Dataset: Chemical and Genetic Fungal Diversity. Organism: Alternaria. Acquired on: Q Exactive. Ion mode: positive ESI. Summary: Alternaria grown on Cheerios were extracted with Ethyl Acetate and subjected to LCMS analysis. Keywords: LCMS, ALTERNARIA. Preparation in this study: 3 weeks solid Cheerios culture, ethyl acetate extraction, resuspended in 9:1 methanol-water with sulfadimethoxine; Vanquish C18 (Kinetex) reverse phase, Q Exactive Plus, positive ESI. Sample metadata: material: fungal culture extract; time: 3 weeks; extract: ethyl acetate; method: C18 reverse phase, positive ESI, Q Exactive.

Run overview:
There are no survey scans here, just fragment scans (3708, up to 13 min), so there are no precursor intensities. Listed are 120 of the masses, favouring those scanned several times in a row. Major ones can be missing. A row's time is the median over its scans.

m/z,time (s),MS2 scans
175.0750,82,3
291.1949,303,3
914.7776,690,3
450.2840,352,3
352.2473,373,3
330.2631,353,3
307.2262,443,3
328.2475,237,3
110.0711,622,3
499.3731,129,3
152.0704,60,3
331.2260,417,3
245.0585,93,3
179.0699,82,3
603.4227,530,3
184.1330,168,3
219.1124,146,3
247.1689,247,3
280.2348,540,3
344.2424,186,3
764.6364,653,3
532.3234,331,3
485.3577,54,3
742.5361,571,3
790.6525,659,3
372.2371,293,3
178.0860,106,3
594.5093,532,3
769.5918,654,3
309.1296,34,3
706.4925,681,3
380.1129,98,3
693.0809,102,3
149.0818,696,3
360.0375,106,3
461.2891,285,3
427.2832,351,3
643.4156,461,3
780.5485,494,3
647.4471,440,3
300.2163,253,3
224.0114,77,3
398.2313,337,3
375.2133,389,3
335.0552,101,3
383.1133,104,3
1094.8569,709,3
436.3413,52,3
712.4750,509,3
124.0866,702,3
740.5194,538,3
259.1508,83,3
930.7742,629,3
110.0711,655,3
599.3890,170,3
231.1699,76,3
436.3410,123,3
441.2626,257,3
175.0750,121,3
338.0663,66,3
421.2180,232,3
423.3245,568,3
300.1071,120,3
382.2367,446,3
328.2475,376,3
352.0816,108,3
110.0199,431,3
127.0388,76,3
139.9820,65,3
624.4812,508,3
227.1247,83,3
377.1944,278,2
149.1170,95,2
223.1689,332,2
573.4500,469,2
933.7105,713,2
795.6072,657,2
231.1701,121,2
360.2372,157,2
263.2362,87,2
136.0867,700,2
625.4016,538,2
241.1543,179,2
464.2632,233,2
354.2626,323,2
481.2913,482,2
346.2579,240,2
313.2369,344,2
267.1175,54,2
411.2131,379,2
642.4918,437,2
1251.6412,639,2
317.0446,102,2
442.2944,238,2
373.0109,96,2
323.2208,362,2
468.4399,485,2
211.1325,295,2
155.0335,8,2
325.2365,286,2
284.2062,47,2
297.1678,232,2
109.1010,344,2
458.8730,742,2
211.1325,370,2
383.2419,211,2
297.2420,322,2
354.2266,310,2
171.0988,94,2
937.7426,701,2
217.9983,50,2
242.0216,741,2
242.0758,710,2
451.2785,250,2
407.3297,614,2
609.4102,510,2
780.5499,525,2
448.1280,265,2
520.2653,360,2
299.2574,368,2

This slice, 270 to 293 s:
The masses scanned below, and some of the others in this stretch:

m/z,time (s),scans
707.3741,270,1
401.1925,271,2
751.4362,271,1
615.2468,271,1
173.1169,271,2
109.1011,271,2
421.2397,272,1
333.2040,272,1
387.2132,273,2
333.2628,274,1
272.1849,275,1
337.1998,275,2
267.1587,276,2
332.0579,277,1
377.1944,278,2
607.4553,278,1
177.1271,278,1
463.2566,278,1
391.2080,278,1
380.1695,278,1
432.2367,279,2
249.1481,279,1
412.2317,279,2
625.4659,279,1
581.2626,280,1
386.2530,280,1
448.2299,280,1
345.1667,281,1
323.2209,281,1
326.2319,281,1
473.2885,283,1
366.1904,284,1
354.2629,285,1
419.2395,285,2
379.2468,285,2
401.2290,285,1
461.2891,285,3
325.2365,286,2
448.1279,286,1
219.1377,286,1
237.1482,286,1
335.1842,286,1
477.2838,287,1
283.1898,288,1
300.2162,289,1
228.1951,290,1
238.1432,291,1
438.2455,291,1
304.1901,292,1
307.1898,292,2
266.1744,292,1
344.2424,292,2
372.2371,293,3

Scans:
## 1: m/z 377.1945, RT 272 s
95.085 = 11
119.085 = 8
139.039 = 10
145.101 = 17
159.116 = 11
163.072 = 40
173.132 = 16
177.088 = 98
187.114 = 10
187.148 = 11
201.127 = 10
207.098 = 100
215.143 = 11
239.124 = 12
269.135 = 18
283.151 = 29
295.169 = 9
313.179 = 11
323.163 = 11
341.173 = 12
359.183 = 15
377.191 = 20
Neutral losses: H2O to 359.183, 2 H2O to 341.173, CH2O2 + H2O to 313.179, C6H10O5 to 215.143. The ion is C21H29O6+. This scan alone may not settle the call. Much of the strong signal is not assigned to this ion.

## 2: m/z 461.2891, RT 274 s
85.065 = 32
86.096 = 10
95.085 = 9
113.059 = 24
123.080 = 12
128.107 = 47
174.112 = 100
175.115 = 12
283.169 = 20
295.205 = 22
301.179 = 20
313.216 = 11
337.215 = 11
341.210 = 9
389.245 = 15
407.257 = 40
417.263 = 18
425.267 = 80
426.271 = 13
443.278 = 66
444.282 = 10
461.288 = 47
Neutral losses: H2O to 443.278, 2 H2O to 425.267, 3 H2O to 407.257. Likely formula C27H40O6 ([M+H]+, ion C27H41O6+). This scan alone may not settle the call. Estimated probability 0.84.

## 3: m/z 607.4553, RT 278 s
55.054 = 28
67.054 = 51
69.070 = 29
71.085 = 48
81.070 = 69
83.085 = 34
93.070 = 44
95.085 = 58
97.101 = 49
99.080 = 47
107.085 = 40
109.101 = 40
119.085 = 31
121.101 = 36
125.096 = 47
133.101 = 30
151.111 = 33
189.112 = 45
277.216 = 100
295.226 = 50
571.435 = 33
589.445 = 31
The ion is C36H63O7+. This ion alone may not settle the call. Estimated probability 0.91.

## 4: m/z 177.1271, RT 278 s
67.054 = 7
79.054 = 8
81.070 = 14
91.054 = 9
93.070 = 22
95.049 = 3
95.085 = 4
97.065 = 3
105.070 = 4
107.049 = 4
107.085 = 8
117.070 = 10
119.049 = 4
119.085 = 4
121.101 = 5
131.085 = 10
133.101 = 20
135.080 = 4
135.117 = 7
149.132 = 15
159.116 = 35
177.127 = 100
The ion is C12H17O+. Estimated probability 1.00.

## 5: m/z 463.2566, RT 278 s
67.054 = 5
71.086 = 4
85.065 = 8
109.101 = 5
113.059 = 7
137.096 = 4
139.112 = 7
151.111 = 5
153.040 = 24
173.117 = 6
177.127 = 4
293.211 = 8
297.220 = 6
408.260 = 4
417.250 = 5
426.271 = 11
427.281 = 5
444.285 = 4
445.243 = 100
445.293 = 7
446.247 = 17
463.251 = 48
Low-mass fragments fit 173.117 C9H17O3+, 139.112 C9H15O+, 113.059 C6H9O2+, 85.065 C5H9O+, 67.054 C5H7+. No confident formula. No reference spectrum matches.

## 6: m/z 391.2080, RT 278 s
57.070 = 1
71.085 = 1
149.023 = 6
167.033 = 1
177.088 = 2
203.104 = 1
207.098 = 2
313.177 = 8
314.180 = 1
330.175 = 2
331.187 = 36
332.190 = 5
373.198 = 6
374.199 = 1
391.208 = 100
Likely formula C20H32O6 ([M+Na]+, ion C20H32NaO6+). Estimated probability 0.96.

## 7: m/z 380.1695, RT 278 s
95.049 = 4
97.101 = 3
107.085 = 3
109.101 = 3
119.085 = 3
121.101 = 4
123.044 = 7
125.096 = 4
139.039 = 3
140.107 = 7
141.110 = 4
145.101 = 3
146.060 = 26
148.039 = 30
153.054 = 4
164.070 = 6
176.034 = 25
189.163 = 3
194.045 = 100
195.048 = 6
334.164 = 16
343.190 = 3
The ion is C19H26NO7+. Estimated probability 0.99. Likely class: Carboxylic acids and derivatives.

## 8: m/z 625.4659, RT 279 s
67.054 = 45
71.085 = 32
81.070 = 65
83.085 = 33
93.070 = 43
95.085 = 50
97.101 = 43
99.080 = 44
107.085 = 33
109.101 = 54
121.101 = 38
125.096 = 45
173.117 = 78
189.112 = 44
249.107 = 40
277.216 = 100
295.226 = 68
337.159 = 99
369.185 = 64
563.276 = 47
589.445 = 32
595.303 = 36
Neutral losses: 2 H2O to 589.445. The ion is C36H65O8+. This scan alone may not settle the call. Estimated probability 0.94.

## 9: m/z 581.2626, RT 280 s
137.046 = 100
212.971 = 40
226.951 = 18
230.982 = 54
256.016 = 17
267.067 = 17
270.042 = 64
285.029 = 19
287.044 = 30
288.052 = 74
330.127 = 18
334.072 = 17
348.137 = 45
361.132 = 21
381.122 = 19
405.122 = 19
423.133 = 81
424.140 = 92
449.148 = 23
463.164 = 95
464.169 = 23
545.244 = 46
Low-mass fragments fit 137.046 C5H5N4O+. Candidate ion formulas, none certain: C27H41N4O8S+ 0.08. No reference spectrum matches.

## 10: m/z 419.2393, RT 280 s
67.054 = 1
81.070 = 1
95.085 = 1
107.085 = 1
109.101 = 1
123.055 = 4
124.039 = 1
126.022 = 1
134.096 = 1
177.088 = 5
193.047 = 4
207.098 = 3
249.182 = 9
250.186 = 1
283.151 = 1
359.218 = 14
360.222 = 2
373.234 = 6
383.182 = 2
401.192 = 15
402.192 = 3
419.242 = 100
Neutral losses: CH2O2 to 373.234, C2H4O2 to 359.218. Likely formula C22H36O6 ([M+Na]+, ion C22H36NaO6+). Estimated probability 0.89.

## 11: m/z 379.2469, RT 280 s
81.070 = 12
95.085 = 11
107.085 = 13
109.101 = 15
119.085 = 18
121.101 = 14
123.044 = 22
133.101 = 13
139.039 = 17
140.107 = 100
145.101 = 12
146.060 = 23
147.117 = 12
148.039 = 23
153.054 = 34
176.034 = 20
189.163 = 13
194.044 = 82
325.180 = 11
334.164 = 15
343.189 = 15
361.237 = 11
Neutral losses: H2O to 361.237. Best ion formula, uncertain: C22H35O5+. Much of the strong signal is not assigned to this ion.

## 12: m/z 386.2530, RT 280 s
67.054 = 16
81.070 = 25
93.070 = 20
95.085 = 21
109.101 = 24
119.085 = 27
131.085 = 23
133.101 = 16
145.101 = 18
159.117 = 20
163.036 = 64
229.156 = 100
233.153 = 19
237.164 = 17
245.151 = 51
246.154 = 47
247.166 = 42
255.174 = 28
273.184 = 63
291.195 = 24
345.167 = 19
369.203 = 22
Comes out with scan 6, and together they fit one molecule, C20H32O6, as [M+Na]+ there and [M+NH4]+ here. So this ion is probably C20H36NO6+.

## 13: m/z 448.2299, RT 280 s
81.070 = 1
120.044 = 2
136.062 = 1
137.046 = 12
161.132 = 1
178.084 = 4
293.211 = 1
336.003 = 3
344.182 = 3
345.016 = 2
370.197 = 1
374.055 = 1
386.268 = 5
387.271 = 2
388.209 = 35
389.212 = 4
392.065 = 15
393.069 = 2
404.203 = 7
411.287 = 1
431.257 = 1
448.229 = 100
Neutral losses: C2H4O2 to 388.209. Best ion formula, uncertain: C22H35NNaO7+. Estimated probability 0.59.

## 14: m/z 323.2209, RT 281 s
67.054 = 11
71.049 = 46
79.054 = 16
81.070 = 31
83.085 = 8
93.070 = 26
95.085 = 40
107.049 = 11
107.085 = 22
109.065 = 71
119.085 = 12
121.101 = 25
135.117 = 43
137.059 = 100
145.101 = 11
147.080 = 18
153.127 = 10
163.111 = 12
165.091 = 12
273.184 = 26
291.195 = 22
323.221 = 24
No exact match. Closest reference: 5-(1,2,4a,5-tetramethyl-7-oxo-3,4,8,8a-tetrahydro-2H-naphthalen-1-yl)-3-methylpentanoic acid, CC1=CC(=O)CC2C1(C)CCC(C)C2(C)CCC(C)CC(=O)O ([M+H]+ 321.2424), shifted by +1.9793 (+O -CH2). (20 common, 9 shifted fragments) So [M+H]+ of C19H30O4. The link is tentative.

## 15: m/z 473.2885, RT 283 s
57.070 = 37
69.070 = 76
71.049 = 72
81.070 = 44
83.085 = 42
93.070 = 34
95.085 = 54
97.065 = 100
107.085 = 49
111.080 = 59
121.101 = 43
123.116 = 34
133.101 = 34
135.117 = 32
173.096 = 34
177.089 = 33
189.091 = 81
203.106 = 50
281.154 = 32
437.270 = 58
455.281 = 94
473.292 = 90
The ion is C28H41O6+. Estimated probability 0.95.

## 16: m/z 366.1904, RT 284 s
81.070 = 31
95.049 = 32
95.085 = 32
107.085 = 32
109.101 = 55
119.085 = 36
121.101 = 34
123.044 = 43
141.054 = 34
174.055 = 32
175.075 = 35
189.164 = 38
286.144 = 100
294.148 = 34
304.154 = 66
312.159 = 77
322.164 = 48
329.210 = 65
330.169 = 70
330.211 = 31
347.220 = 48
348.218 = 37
Neutral losses: 2 H2O to 330.169, 3 H2O to 312.159. Likely formula C19H27NO6 ([M+H]+, ion C19H28NO6+). Estimated probability 0.80.

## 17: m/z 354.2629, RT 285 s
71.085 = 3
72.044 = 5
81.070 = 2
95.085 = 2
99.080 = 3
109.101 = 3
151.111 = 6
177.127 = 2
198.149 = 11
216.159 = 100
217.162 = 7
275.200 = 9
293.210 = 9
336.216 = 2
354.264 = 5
The ion is C20H36NO4+. Estimated probability 0.99.

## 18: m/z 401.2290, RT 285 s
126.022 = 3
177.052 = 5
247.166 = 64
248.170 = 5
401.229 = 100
Likely formula C22H34O5 ([M+Na]+, ion C22H34NaO5+). Estimated probability 1.00. Likely class: Prenol lipids.
Ranked candidates for C22H34O5 [M+Na]+: Tricycloalternarene 7b, COC1CCC2=C(CC3C(C(C)CCC(O)C(C)(C)O)=CCC3(C)O2)C1=O: 0.09; Tricycloalternarene 7a, COC1CCC(=O)C2=C1OC1(C)CC=C(C(C)CCC(O)C(C)(C)O)C1C2: 0.07; not listed: 0.84

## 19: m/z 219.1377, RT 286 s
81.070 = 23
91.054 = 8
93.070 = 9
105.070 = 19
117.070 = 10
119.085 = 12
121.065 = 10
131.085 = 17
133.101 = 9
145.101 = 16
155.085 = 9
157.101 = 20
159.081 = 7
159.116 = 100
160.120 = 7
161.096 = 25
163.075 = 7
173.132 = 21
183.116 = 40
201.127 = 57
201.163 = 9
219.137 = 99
The ion is C14H19O2+. Estimated probability 1.00.

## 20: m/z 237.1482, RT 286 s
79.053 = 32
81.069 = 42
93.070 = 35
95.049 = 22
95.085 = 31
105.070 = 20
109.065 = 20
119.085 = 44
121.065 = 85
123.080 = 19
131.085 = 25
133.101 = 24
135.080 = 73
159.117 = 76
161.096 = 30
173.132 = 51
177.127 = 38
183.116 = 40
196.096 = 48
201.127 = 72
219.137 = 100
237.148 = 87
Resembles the [M+H]+ spectrum of 8-[3-oxo-2-[(E)-pent-2-enyl]cyclopenten-1-yl]octanoic acid (CCC=CCC1=C(CCCCCCCC(=O)O)CCC1=O, m/z 293.2111); the precursor differs by -C4H8. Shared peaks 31, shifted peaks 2. So [M+H]+ of C14H20O3. Treat the relationship as a lead only.

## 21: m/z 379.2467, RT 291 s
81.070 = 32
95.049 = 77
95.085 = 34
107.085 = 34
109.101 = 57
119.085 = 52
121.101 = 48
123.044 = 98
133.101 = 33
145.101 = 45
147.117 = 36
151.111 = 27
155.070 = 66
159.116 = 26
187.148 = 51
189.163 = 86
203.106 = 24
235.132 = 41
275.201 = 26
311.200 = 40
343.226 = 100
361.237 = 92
Appears at about the same time as scan 18, and together they fit one molecule, C22H34O5, as [M+Na]+ there and [M+H]+ here. So this ion is probably C22H35O5+.

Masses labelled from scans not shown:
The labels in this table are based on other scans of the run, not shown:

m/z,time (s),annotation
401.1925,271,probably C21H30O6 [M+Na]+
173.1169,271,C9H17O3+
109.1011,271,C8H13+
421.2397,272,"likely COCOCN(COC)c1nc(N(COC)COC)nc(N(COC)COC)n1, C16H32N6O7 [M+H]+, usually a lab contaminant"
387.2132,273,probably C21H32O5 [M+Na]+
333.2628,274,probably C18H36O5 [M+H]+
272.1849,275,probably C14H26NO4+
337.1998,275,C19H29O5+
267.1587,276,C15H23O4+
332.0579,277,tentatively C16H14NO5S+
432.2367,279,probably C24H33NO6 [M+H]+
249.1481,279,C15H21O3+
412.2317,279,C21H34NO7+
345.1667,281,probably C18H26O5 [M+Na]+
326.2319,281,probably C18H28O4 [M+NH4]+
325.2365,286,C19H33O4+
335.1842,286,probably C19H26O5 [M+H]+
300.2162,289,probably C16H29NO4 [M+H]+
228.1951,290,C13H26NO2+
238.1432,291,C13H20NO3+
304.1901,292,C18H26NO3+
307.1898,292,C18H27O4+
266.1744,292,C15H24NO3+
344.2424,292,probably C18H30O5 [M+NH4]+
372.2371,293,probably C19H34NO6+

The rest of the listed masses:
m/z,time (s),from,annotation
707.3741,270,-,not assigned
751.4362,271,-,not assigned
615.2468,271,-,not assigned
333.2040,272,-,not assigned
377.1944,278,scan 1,probably C21H29O6+ (the spectrum may be mixed)
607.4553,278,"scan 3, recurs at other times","probably C36H63O7+ (perhaps background, or a peak's tail)"
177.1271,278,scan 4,C12H17O+
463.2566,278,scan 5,not assigned
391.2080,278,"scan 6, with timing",probably [M+Na]+ of the molecule that gives 386.2530 (C20H32O6)
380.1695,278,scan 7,C19H26NO7+
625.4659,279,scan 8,probably C36H65O8+
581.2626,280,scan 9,not assigned
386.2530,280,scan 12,probably C20H32O6 [M+NH4]+
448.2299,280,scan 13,tentatively C22H35NNaO7+
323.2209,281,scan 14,probably C19H30O4 [M+H]+
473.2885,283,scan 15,C28H41O6+
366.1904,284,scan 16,probably C19H27NO6 [M+H]+
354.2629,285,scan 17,C20H36NO4+
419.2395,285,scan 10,probably C22H36O6 [M+Na]+
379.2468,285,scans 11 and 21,tentatively C22H35O5+ (the spectrum may be mixed)
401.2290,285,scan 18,probably C22H34O5 [M+Na]+
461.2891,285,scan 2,probably C27H40O6 [M+H]+
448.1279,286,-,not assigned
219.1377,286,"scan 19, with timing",probably [M+H-H2O]+ of the molecule that gives 237.1482 (C14H20O3)
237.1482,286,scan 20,probably C14H20O3 [M+H]+
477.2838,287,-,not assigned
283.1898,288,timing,probably [M+H-NH3]+ of the molecule that gives 300.2162 (C16H29NO4)
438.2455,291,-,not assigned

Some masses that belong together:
- At 280 s, 2 masses probably come from one molecule, C20H32O6: 386.2530 [M+NH4]+ and 391.2080 [M+Na]+.
- At 286 s, 2 masses probably come from one molecule, C14H20O3: 237.1482 [M+H]+ and 219.1377 [M+H-H2O]+.
- At 289 s, 2 masses probably come from one molecule, C16H29NO4: 300.2162 [M+H]+ and 283.1898 [M+H-NH3]+.